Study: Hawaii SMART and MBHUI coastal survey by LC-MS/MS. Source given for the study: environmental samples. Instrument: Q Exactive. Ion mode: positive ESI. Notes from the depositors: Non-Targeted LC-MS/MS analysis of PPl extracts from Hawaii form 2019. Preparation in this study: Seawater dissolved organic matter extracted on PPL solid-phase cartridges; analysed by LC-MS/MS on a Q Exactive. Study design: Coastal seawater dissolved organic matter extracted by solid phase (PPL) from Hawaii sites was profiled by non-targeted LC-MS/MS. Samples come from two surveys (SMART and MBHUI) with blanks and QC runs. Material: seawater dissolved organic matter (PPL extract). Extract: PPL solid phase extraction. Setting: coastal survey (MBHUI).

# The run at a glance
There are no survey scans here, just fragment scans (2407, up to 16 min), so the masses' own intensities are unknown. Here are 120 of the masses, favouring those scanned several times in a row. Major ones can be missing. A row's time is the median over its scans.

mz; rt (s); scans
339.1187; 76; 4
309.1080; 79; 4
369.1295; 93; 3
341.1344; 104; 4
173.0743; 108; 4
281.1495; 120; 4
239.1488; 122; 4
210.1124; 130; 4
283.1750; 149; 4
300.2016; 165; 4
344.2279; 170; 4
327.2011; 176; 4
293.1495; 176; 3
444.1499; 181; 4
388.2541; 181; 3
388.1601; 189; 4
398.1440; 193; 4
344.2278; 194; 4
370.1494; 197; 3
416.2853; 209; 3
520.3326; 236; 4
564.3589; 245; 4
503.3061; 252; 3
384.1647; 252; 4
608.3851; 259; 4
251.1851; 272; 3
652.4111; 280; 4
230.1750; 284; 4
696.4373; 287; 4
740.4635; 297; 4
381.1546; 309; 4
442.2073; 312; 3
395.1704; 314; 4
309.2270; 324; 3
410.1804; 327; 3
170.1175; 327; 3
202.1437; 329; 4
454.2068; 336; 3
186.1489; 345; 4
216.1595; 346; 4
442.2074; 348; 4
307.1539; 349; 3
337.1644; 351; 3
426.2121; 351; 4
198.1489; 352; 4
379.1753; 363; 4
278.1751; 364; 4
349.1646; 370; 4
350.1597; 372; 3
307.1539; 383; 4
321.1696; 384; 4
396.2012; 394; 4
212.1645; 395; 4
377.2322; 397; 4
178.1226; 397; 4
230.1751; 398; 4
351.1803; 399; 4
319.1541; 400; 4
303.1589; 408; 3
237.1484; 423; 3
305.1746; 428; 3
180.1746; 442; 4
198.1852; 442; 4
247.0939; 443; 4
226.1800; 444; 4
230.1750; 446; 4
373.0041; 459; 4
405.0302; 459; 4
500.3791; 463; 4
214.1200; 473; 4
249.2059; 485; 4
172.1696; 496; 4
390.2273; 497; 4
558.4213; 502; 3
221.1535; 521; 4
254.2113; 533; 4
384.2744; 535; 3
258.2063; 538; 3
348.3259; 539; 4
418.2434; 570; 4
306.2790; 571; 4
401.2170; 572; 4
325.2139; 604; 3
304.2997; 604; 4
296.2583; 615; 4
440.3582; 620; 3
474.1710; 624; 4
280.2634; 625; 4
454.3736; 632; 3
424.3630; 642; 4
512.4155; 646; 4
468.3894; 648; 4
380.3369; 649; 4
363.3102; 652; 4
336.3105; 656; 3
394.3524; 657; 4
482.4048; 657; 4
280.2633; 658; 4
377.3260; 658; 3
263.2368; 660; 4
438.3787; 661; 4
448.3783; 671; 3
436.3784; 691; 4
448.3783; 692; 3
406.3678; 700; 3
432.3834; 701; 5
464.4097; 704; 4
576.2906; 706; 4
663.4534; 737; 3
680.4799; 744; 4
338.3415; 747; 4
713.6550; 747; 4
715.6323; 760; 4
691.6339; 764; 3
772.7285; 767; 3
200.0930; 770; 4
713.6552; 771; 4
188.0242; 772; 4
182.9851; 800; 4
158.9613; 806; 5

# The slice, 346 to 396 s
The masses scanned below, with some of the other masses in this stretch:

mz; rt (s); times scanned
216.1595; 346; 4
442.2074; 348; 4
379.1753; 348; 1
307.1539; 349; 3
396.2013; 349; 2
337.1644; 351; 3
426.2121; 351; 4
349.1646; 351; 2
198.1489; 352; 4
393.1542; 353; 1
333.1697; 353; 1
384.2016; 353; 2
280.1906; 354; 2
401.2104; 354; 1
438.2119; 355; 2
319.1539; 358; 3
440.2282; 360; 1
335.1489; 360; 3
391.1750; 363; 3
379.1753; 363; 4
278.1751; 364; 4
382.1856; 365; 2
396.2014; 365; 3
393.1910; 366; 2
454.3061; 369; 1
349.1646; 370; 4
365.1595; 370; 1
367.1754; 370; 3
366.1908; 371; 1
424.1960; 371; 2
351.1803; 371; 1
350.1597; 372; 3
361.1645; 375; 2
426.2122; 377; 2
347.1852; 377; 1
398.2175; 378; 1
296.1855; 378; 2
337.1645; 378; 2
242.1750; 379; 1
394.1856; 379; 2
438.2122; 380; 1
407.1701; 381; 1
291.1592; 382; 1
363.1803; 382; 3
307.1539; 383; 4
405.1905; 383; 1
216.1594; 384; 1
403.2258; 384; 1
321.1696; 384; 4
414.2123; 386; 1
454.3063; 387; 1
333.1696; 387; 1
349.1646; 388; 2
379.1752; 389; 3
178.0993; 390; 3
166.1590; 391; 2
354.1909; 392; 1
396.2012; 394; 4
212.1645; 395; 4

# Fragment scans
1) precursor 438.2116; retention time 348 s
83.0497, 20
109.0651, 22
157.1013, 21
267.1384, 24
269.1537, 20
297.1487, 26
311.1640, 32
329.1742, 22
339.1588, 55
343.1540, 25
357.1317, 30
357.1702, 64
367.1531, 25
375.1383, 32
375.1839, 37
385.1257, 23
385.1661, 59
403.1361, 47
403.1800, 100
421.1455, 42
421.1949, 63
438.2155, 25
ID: Tentative composition C22H32NO8+. This ion alone may not settle the call.

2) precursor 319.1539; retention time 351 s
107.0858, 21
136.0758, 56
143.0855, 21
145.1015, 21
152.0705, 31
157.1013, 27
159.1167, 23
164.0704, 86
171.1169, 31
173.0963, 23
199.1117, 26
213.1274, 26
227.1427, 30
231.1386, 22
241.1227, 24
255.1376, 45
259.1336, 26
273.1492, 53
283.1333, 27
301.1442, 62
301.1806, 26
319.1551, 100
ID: Likely formula C18H22O5 ([M+H]+, ion C18H23O5+). Confidence 0.76.
Peak formulas, by exact mass: 319.1551 C18H23O5+ (precursor) | 301.1442 C18H21O4+ loss of H2O | 283.1333 C18H19O3+ loss of 2 H2O | 273.1492 C17H21O3+ loss of CH2O2 | 259.1336 C16H19O3+ loss of C2H4O2 | 241.1227 C16H17O2+ loss of C2H6O3 | 231.1386 C15H19O2+ loss of C3H4O3 | 213.1274 C15H17O+ | 199.1117 C14H15O+ | 173.0963 C12H13O+ | 171.1169 C13H15+ | 159.1167 C12H15+ | 157.1013 C12H13+ | 145.1015 C11H13+ | 143.0855 C11H11+ | 107.0858 C8H11+

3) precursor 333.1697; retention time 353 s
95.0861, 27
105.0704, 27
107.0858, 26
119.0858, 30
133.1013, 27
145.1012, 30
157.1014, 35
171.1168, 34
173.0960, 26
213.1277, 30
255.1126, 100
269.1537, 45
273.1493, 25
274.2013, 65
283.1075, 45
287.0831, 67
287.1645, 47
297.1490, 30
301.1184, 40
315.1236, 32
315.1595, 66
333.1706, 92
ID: The ion is C19H25O5+. Possibly formed in the source. Confidence 0.95.
Peak formulas, by exact mass: 333.1706 C19H25O5+ (precursor) | 315.1595 C19H23O4+ loss of H2O | 297.1490 C19H21O3+ loss of 2 H2O | 287.1645 C18H23O3+ loss of CH2O2 | 273.1493 C17H21O3+ loss of C2H4O2 | 269.1537 C18H21O2+ loss of CH2O2 + H2O | 213.1277 C15H17O+ | 173.0960 C12H13O+ | 171.1168 C13H15+ | 157.1014 C12H13+ | 145.1012 C11H13+ | 133.1013 C10H13+ | 119.0858 C9H11+ | 107.0858 C8H11+ | 105.0704 C8H9+ | 95.0861 C7H11+

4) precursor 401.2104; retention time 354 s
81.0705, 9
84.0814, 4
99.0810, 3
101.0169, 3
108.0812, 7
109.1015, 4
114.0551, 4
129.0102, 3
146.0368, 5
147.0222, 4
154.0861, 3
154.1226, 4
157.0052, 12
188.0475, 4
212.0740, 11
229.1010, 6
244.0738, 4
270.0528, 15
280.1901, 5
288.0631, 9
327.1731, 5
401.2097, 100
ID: Small ions: 114.0551 C5H8NO2+, 109.1015 C8H13+, 108.0812 C7H10N+, 99.0810 C6H11O+, 84.0814 C5H10N+, 81.0705 C6H9+. Possible markers: 84.0814 (lysine or pipecolate immonium). Formula: undetermined. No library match.

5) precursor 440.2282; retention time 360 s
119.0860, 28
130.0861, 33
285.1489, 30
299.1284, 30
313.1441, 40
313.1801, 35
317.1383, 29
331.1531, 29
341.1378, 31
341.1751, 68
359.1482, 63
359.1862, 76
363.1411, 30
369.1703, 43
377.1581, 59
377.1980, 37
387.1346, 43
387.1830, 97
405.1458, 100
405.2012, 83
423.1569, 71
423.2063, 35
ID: Tentative composition C22H34NO8+. This scan alone may not settle the call.

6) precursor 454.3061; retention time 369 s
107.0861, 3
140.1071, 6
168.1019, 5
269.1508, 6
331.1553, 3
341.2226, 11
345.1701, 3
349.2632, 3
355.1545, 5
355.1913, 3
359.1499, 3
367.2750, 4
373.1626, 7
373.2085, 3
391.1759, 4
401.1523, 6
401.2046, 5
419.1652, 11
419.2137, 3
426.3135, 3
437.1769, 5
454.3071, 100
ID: Precursor loses CO to 426.3135. Small ions: 140.1071 C8H14NO+, 107.0861 C8H11+. Formula: undetermined. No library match.

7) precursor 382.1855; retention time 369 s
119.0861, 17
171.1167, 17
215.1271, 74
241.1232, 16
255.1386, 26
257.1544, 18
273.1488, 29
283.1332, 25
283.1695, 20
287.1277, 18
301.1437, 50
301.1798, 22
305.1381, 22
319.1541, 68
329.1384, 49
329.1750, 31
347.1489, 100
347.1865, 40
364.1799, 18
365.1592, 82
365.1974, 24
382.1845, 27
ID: Likely formula C19H24O7 ([M+NH4]+, ion C19H28NO7+). Confidence 0.97.
Peak formulas, by exact mass: 382.1845 C19H28NO7+ (precursor) | 329.1384 C19H21O5+ loss of 2 H2O + NH3 | 319.1541 C18H23O5+ loss of CH5NO2 | 301.1437 C18H21O4+ | 287.1277 C17H19O4+ | 283.1332 C18H19O3+ | 273.1488 C17H21O3+ | 257.1544 C17H21O2+ | 255.1386 C17H19O2+ | 241.1232 C16H17O2+ | 171.1167 C13H15+ | 119.0861 C9H11+

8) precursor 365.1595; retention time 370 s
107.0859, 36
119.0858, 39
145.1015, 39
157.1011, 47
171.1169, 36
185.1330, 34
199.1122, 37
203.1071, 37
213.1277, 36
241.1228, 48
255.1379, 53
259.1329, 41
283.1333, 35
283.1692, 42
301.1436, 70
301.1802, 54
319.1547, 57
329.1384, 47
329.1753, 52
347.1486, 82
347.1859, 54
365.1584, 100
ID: Appears at about the same time as scan 7, and together they fit one molecule, C19H24O7, as [M+NH4]+ there and [M+H]+ here. So this ion is probably C19H25O7+.
Peak formulas, by exact mass: 365.1584 C19H25O7+ (precursor) | 329.1384 C19H21O5+ loss of 2 H2O | 319.1547 C18H23O5+ loss of CH2O2 | 301.1436 C18H21O4+ loss of CH2O2 + H2O | 283.1333 C18H19O3+ | 259.1329 C16H19O3+ | 255.1379 C17H19O2+ | 241.1228 C16H17O2+ | 213.1277 C15H17O+ | 203.1071 C13H15O2+ | 199.1122 C14H15O+ | 185.1330 C14H17+ | 171.1169 C13H15+ | 157.1011 C12H13+ | 145.1015 C11H13+ | 119.0858 C9H11+ | 107.0859 C8H11+

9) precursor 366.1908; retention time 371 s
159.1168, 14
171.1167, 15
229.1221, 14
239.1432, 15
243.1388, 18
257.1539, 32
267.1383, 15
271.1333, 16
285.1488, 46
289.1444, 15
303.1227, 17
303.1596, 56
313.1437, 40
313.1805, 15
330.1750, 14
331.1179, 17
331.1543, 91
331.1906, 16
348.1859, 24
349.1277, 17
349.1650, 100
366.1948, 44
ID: Likely formula C19H24O6 ([M+NH4]+, ion C19H28NO6+). Confidence 0.97.
Peak formulas, by exact mass: 366.1948 C19H28NO6+ (precursor) | 349.1650 C19H25O6+ loss of NH3 | 331.1543 C19H23O5+ loss of H2O + NH3 | 313.1437 C19H21O4+ loss of 2 H2O + NH3 | 303.1596 C18H23O4+ loss of CH5NO2 | 303.1227 C17H19O5+ | 289.1444 C17H21O4+ loss of C2H7NO2 | 285.1488 C18H21O3+ | 271.1333 C17H19O3+ | 267.1383 C18H19O2+ | 257.1539 C17H21O2+ | 243.1388 C16H19O2+ | 239.1432 C17H19O+ | 229.1221 C15H17O2+ | 171.1167 C13H15+ | 159.1168 C12H15+

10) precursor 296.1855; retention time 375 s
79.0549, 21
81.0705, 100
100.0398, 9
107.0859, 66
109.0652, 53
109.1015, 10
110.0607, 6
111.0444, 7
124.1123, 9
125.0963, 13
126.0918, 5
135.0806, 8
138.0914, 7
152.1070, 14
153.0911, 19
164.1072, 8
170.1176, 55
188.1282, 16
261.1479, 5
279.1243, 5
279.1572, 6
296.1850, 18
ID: The ion is C16H26NO4+. Confidence 1.00.
Peak formulas, by exact mass: 296.1850 C16H26NO4+ (precursor) | 188.1282 C9H18NO3+ | 170.1176 C9H16NO2+ | 164.1072 C10H14NO+ | 153.0911 C9H13O2+ | 152.1070 C9H14NO+ | 138.0914 C8H12NO+ | 135.0806 C9H11O+ | 126.0918 C7H12NO+ | 125.0963 C8H13O+ | 124.1123 C8H14N+ | 111.0444 C6H7O2+ | 110.0607 C6H8NO+ | 109.1015 C8H13+ | 109.0652 C7H9O+ | 107.0859 C8H11+ | 100.0398 C4H6NO2+ | 81.0705 C6H9+ | 79.0549 C6H7+

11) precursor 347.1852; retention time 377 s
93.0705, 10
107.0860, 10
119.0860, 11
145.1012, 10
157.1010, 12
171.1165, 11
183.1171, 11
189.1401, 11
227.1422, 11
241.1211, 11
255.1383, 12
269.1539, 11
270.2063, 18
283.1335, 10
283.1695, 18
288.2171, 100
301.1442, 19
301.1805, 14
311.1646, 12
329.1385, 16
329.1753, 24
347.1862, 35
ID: The ion is C20H27O5+.

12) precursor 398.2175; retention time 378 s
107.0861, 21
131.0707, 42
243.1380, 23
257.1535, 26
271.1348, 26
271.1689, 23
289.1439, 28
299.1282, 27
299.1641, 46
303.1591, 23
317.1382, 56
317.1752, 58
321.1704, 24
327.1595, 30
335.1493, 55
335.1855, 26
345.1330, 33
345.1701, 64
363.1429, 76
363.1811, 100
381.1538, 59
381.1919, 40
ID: Likely formula C20H28O7 ([M+NH4]+, ion C20H32NO7+). Confidence 0.95.
Peak formulas, by exact mass: 381.1919 C20H29O7+ loss of NH3 | 363.1811 C20H27O6+ loss of H2O + NH3 | 345.1701 C20H25O5+ loss of 2 H2O + NH3 | 335.1855 C19H27O5+ loss of CH5NO2 | 335.1493 C18H23O6+ | 327.1595 C20H23O4+ | 321.1704 C18H25O5+ loss of C2H7NO2 | 317.1752 C19H25O4+ | 303.1591 C18H23O4+ | 299.1641 C19H23O3+ | 299.1282 C18H19O4+ | 289.1439 C17H21O4+ | 257.1535 C17H21O2+ | 131.0707 C6H11O3+ | 107.0861 C8H11+

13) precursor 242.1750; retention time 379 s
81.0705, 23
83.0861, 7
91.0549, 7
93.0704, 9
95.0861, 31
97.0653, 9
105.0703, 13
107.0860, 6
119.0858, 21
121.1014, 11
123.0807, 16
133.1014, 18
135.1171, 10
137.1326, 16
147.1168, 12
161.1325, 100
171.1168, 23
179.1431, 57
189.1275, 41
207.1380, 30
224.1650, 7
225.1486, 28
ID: The ion is C13H24NO3+. Confidence 0.99.
Peak formulas, by exact mass: 225.1486 C13H21O3+ loss of NH3 | 224.1650 C13H22NO2+ loss of H2O | 207.1380 C13H19O2+ loss of H2O + NH3 | 189.1275 C13H17O+ loss of 2 H2O + NH3 | 179.1431 C12H19O+ loss of CH5NO2 | 171.1168 C13H15+ | 161.1325 C12H17+ | 147.1168 C11H15+ | 137.1326 C10H17+ | 135.1171 C10H15+ | 133.1014 C10H13+ | 123.0807 C8H11O+ | 121.1014 C9H13+ | 119.0858 C9H11+ | 107.0860 C8H11+ | 105.0703 C8H9+ | 97.0653 C6H9O+ | 95.0861 C7H11+ | 93.0704 C7H9+ | 91.0549 C7H7+ | 83.0861 C6H11+ | 81.0705 C6H9+

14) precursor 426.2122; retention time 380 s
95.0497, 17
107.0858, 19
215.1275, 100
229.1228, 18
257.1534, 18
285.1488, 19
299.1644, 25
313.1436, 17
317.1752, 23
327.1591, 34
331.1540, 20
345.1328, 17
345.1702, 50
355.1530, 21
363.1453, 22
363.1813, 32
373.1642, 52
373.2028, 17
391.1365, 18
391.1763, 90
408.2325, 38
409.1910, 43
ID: Likely formula C21H28O8 ([M+NH4]+, ion C21H32NO8+). Confidence 0.97.
Peak formulas, by exact mass: 391.1763 C21H27O7+ loss of H2O + NH3 | 363.1813 C20H27O6+ loss of CH5NO2 | 363.1453 C19H23O7+ | 345.1702 C20H25O5+ | 331.1540 C19H23O5+ | 327.1591 C20H23O4+ | 317.1752 C19H25O4+ | 313.1436 C19H21O4+ | 299.1644 C19H23O3+ | 285.1488 C18H21O3+ | 257.1534 C17H21O2+ | 229.1228 C15H17O2+ | 215.1275 C11H19O4+ | 107.0858 C8H11+ | 95.0497 C6H7O+

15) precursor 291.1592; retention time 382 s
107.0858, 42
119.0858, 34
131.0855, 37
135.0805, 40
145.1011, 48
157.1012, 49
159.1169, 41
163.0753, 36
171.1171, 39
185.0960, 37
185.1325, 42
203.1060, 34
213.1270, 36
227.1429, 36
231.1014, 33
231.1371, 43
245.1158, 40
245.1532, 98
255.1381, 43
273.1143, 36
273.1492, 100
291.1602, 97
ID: The ion is C17H23O4+. Confidence 1.00.
Peak formulas, by exact mass: 291.1602 C17H23O4+ (precursor) | 273.1492 C17H21O3+ loss of H2O | 255.1381 C17H19O2+ loss of 2 H2O | 231.1014 C14H15O3+ loss of C3H8O | 227.1429 C16H19O+ loss of CH2O2 + H2O | 213.1270 C15H17O+ loss of C2H6O3 | 185.1325 C14H17+ | 185.0960 C13H13O+ | 171.1171 C13H15+ | 163.0753 C10H11O2+ | 159.1169 C12H15+ | 157.1012 C12H13+ | 145.1011 C11H13+ | 135.0805 C9H11O+ | 131.0855 C10H11+ | 119.0858 C9H11+ | 107.0858 C8H11+

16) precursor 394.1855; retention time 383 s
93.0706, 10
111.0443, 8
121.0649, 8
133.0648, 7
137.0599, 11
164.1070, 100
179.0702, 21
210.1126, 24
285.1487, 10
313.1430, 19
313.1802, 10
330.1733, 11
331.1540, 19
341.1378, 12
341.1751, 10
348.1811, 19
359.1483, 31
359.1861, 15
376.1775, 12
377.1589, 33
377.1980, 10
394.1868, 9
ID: The ion is C20H28NO7+. Confidence 1.00.
Peak formulas, by exact mass: 394.1868 C20H28NO7+ (precursor) | 376.1775 C20H26NO6+ loss of H2O | 348.1811 C19H26NO5+ loss of CH2O2 | 285.1487 C18H21O3+ | 210.1126 C11H16NO3+ | 179.0702 C10H11O3+ | 164.1070 C10H14NO+ | 137.0599 C8H9O2+ | 133.0648 C9H9O+ | 121.0649 C8H9O+ | 111.0443 C6H7O2+ | 93.0706 C7H9+

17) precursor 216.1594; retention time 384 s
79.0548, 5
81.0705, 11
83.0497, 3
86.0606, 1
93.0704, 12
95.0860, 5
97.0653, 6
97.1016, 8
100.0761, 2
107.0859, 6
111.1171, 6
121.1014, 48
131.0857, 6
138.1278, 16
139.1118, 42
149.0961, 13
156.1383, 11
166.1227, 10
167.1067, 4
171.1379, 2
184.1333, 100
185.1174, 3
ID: Likely formula C11H21NO3 ([M+H]+, ion C11H22NO3+). Confidence 1.00. Class: Fatty Acyls.
Peak formulas, by exact mass: 184.1333 C10H18NO2+ loss of CH4O | 167.1067 C10H15O2+ | 166.1227 C10H16NO+ | 156.1383 C9H18NO+ loss of C2H4O2 | 149.0961 C10H13O+ | 139.1118 C9H15O+ loss of C2H7NO2 | 138.1278 C9H16N+ loss of C2H6O3 | 131.0857 C10H11+ | 121.1014 C9H13+ | 111.1171 C8H15+ | 107.0859 C8H11+ | 97.1016 C7H13+ | 97.0653 C6H9O+ | 95.0860 C7H11+ | 93.0704 C7H9+ | 81.0705 C6H9+ | 79.0548 C6H7+

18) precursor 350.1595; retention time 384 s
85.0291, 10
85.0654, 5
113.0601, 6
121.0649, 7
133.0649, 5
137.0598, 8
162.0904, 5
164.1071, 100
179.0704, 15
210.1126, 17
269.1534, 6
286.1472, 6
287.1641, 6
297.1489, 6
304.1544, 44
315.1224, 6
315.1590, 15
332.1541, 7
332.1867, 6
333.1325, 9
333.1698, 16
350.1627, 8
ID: Likely formula C18H23NO6 ([M+H]+, ion C18H24NO6+). Confidence 0.92.
Peak formulas, by exact mass: 350.1627 C18H24NO6+ (precursor) | 304.1544 C17H22NO4+ loss of CH2O2 | 210.1126 C11H16NO3+ | 179.0704 C10H11O3+ | 164.1071 C10H14NO+ | 137.0598 C8H9O2+ | 133.0649 C9H9O+ | 121.0649 C8H9O+ | 113.0601 C6H9O2+ | 85.0654 C5H9O+ | 85.0291 C4H5O2+

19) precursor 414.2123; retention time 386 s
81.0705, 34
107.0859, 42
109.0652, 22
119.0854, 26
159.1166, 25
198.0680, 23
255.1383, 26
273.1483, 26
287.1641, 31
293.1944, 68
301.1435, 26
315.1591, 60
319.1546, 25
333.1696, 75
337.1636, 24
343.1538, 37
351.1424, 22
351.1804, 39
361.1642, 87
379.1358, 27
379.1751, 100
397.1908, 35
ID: Likely formula C20H28O8 ([M+NH4]+, ion C20H32NO8+). Confidence 0.96.
Peak formulas, by exact mass: 351.1804 C19H27O6+ loss of CH5NO2 | 319.1546 C18H23O5+ | 315.1591 C19H23O4+ | 301.1435 C18H21O4+ | 287.1641 C18H23O3+ | 255.1383 C17H19O2+ | 198.0680 C13H10O2+• | 159.1166 C12H15+ | 119.0854 C9H11+ | 109.0652 C7H9O+ | 107.0859 C8H11+ | 81.0705 C6H9+

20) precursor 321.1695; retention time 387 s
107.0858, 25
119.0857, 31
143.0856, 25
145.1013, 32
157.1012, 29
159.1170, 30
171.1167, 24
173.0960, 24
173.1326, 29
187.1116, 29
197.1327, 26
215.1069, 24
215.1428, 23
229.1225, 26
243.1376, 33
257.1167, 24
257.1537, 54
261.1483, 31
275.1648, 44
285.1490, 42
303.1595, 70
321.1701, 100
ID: Likely formula C18H24O5 ([M+H]+, ion C18H25O5+). Confidence 0.89.
Peak formulas, by exact mass: 321.1701 C18H25O5+ (precursor) | 303.1595 C18H23O4+ loss of H2O | 285.1490 C18H21O3+ loss of 2 H2O | 275.1648 C17H23O3+ loss of CH2O2 | 257.1537 C17H21O2+ loss of CH2O2 + H2O | 229.1225 C15H17O2+ loss of C3H8O3 | 215.1428 C15H19O+ | 215.1069 C14H15O2+ | 197.1327 C15H17+ | 187.1116 C13H15O+ | 173.1326 C13H17+ | 173.0960 C12H13O+ | 171.1167 C13H15+ | 159.1170 C12H15+ | 157.1012 C12H13+ | 145.1013 C11H13+ | 143.0856 C11H11+ | 119.0857 C9H11+ | 107.0858 C8H11+

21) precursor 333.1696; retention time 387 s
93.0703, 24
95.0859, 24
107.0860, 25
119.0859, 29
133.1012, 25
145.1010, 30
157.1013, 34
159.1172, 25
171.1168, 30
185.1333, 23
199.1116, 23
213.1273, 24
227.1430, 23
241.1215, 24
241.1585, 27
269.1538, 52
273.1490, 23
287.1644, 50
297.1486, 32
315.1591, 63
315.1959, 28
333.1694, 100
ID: The ion is C19H25O5+. Confidence 1.00.
Peak formulas, by exact mass: 333.1694 C19H25O5+ (precursor) | 315.1591 C19H23O4+ loss of H2O | 297.1486 C19H21O3+ loss of 2 H2O | 287.1644 C18H23O3+ loss of CH2O2 | 273.1490 C17H21O3+ loss of C2H4O2 | 269.1538 C18H21O2+ loss of CH2O2 + H2O | 241.1585 C17H21O+ loss of C2H4O4 | 227.1430 C16H19O+ | 213.1273 C15H17O+ | 199.1116 C14H15O+ | 185.1333 C14H17+ | 171.1168 C13H15+ | 159.1172 C12H15+ | 157.1013 C12H13+ | 145.1010 C11H13+ | 133.1012 C10H13+ | 119.0859 C9H11+ | 107.0860 C8H11+ | 95.0859 C7H11+ | 93.0703 C7H9+

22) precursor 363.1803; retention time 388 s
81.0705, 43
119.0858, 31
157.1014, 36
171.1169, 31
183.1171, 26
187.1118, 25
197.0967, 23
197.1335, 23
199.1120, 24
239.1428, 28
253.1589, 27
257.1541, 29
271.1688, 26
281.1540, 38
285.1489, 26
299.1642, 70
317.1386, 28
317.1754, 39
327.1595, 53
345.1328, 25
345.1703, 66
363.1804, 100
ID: Likely formula C20H26O6 ([M+H]+, ion C20H27O6+). Confidence 0.92.
Peak formulas, by exact mass: 363.1804 C20H27O6+ (precursor) | 345.1703 C20H25O5+ loss of H2O | 327.1595 C20H23O4+ loss of 2 H2O | 317.1754 C19H25O4+ loss of CH2O2 | 317.1386 C18H21O5+ loss of C2H6O | 299.1642 C19H23O3+ loss of CH2O2 + H2O | 285.1489 C18H21O3+ loss of C2H6O3 | 281.1540 C19H21O2+ | 257.1541 C17H21O2+ | 253.1589 C18H21O+ | 239.1428 C17H19O+ | 199.1120 C14H15O+ | 197.1335 C15H17+ | 197.0967 C14H13O+ | 187.1118 C13H15O+ | 183.1171 C14H15+ | 171.1169 C13H15+ | 157.1014 C12H13+ | 119.0858 C9H11+ | 81.0705 C6H9+

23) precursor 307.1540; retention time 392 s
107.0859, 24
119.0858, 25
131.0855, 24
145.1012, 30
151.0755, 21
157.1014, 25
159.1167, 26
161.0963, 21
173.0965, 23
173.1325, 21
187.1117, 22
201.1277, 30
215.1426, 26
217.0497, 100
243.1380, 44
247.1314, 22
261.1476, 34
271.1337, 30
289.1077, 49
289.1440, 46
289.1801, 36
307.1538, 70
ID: Likely formula C17H22O5 ([M+H]+, ion C17H23O5+). Confidence 0.74.
Peak formulas, by exact mass: 307.1538 C17H23O5+ (precursor) | 289.1440 C17H21O4+ loss of H2O | 271.1337 C17H19O3+ loss of 2 H2O | 243.1380 C16H19O2+ loss of CH2O2 + H2O | 201.1277 C14H17O+ | 187.1117 C13H15O+ | 173.1325 C13H17+ | 173.0965 C12H13O+ | 161.0963 C11H13O+ | 159.1167 C12H15+ | 157.1014 C12H13+ | 151.0755 C9H11O2+ | 145.1012 C11H13+ | 131.0855 C10H11+ | 119.0858 C9H11+ | 107.0859 C8H11+
Structure candidates for C17H22O5 [M+H]+, most likely first: 0.24 Tenulin, CC1CC2OC(=O)C3(C)C2C(OC3(C)O)C2(C)C(=O)C=CC12 | 0.08 Arnicolide A, CC(=O)OC1C2C(CC(C)C3C=CC(=O)C31C)OC(=O)C2C | 0.68 something else

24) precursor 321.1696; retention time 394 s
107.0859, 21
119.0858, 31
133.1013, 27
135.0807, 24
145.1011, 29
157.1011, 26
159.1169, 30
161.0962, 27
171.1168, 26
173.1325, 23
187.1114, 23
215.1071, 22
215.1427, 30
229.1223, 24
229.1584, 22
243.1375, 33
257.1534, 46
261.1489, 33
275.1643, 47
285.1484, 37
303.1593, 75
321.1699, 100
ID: Likely formula C18H24O5 ([M+H]+, ion C18H25O5+). Confidence 0.90.
Peak formulas, by exact mass: 321.1699 C18H25O5+ (precursor) | 303.1593 C18H23O4+ loss of H2O | 285.1484 C18H21O3+ loss of 2 H2O | 275.1643 C17H23O3+ loss of CH2O2 | 261.1489 C16H21O3+ loss of C2H4O2 | 229.1584 C16H21O+ loss of C2H4O4 | 229.1223 C15H17O2+ loss of C3H8O3 | 215.1071 C14H15O2+ | 187.1114 C13H15O+ | 173.1325 C13H17+ | 171.1168 C13H15+ | 161.0962 C11H13O+ | 159.1169 C12H15+ | 157.1011 C12H13+ | 145.1011 C11H13+ | 135.0807 C9H11O+ | 133.1013 C10H13+ | 119.0858 C9H11+ | 107.0859 C8H11+

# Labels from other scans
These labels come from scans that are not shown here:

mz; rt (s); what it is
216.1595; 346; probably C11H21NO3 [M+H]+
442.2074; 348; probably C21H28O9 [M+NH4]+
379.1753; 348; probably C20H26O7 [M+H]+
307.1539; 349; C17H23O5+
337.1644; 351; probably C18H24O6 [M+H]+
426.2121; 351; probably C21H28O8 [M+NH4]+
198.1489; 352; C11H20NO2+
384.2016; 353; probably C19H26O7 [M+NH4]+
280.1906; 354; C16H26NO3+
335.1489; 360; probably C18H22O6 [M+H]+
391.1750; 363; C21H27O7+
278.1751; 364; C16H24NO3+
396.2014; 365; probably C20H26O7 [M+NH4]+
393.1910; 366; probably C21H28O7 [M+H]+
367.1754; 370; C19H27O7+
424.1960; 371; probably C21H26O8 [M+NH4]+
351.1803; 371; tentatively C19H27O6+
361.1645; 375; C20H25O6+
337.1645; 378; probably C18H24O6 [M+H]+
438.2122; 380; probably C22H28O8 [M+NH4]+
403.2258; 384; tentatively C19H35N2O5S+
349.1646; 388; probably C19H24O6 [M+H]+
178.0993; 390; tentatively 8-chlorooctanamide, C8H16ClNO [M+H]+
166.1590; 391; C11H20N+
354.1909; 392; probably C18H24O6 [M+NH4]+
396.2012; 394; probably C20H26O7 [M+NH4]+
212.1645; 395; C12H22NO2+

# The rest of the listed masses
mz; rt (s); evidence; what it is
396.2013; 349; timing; probably [M+NH4]+ of the molecule that gives 379.1753 (C20H26O7)
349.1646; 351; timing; probably [M+H-H2O]+ of the molecule that gives 384.2016 (C19H26O7)
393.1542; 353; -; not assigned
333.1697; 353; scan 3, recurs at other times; probably C19H25O5+ (perhaps background, or a peak's tail)
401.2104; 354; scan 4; not assigned
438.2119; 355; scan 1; tentatively C22H32NO8+
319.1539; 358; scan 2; probably C18H22O5 [M+H]+
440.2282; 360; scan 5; tentatively C22H34NO8+
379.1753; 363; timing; probably [M+H]+ of the molecule that gives 396.2014 (C20H26O7)
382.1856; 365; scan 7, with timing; probably [M+NH4]+ of the molecule that gives 365.1595 (C19H24O7)
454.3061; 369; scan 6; not assigned
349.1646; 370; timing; probably [M+H]+ of the molecule that gives 366.1908 (C19H24O6)
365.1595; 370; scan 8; probably C19H24O7 [M+H]+
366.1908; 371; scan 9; probably C19H24O6 [M+NH4]+
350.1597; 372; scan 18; probably C18H23NO6 [M+H]+
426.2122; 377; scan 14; probably C21H28O8 [M+NH4]+
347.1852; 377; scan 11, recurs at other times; probably C20H27O5+ (perhaps background, or a peak's tail)
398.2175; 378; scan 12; probably C20H28O7 [M+NH4]+
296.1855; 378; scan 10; C16H26NO4+
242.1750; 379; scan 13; C13H24NO3+
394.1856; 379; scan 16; C20H28NO7+
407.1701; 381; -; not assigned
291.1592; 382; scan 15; C17H23O4+
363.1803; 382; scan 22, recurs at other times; probably C20H26O6 [M+H]+ (perhaps background, or a peak's tail)
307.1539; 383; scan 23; probably C17H22O5 [M+H]+
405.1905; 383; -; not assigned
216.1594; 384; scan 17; probably C11H21NO3 [M+H]+
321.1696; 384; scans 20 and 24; probably C18H24O5 [M+H]+
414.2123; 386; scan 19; probably C20H28O8 [M+NH4]+
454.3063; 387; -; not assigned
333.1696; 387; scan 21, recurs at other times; C19H25O5+ (perhaps background, or a peak's tail)
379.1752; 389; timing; probably [M+H-H2O]+ of the molecule that gives 414.2123 (C20H28O8)

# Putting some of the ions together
- At 348 s, 2 masses probably come from one molecule, C20H26O7: 379.1753 [M+H]+ and 396.2013 [M+NH4]+.
- At 353 s, 2 masses probably come from one molecule, C19H26O7: 384.2016 [M+NH4]+ and 349.1646 [M+H-H2O]+.
- At 365 s, 2 masses probably come from one molecule, C20H26O7: 396.2014 [M+NH4]+ and 379.1753 [M+H]+.
- At 370 s, 2 masses probably come from one molecule, C19H24O7: 365.1595 [M+H]+ and 382.1856 [M+NH4]+.
- At 371 s, 2 masses probably come from one molecule, C19H24O6: 366.1908 [M+NH4]+ and 349.1646 [M+H]+.
- At 386 s, 2 masses probably come from one molecule, C20H28O8: 414.2123 [M+NH4]+ and 379.1752 [M+H-H2O]+.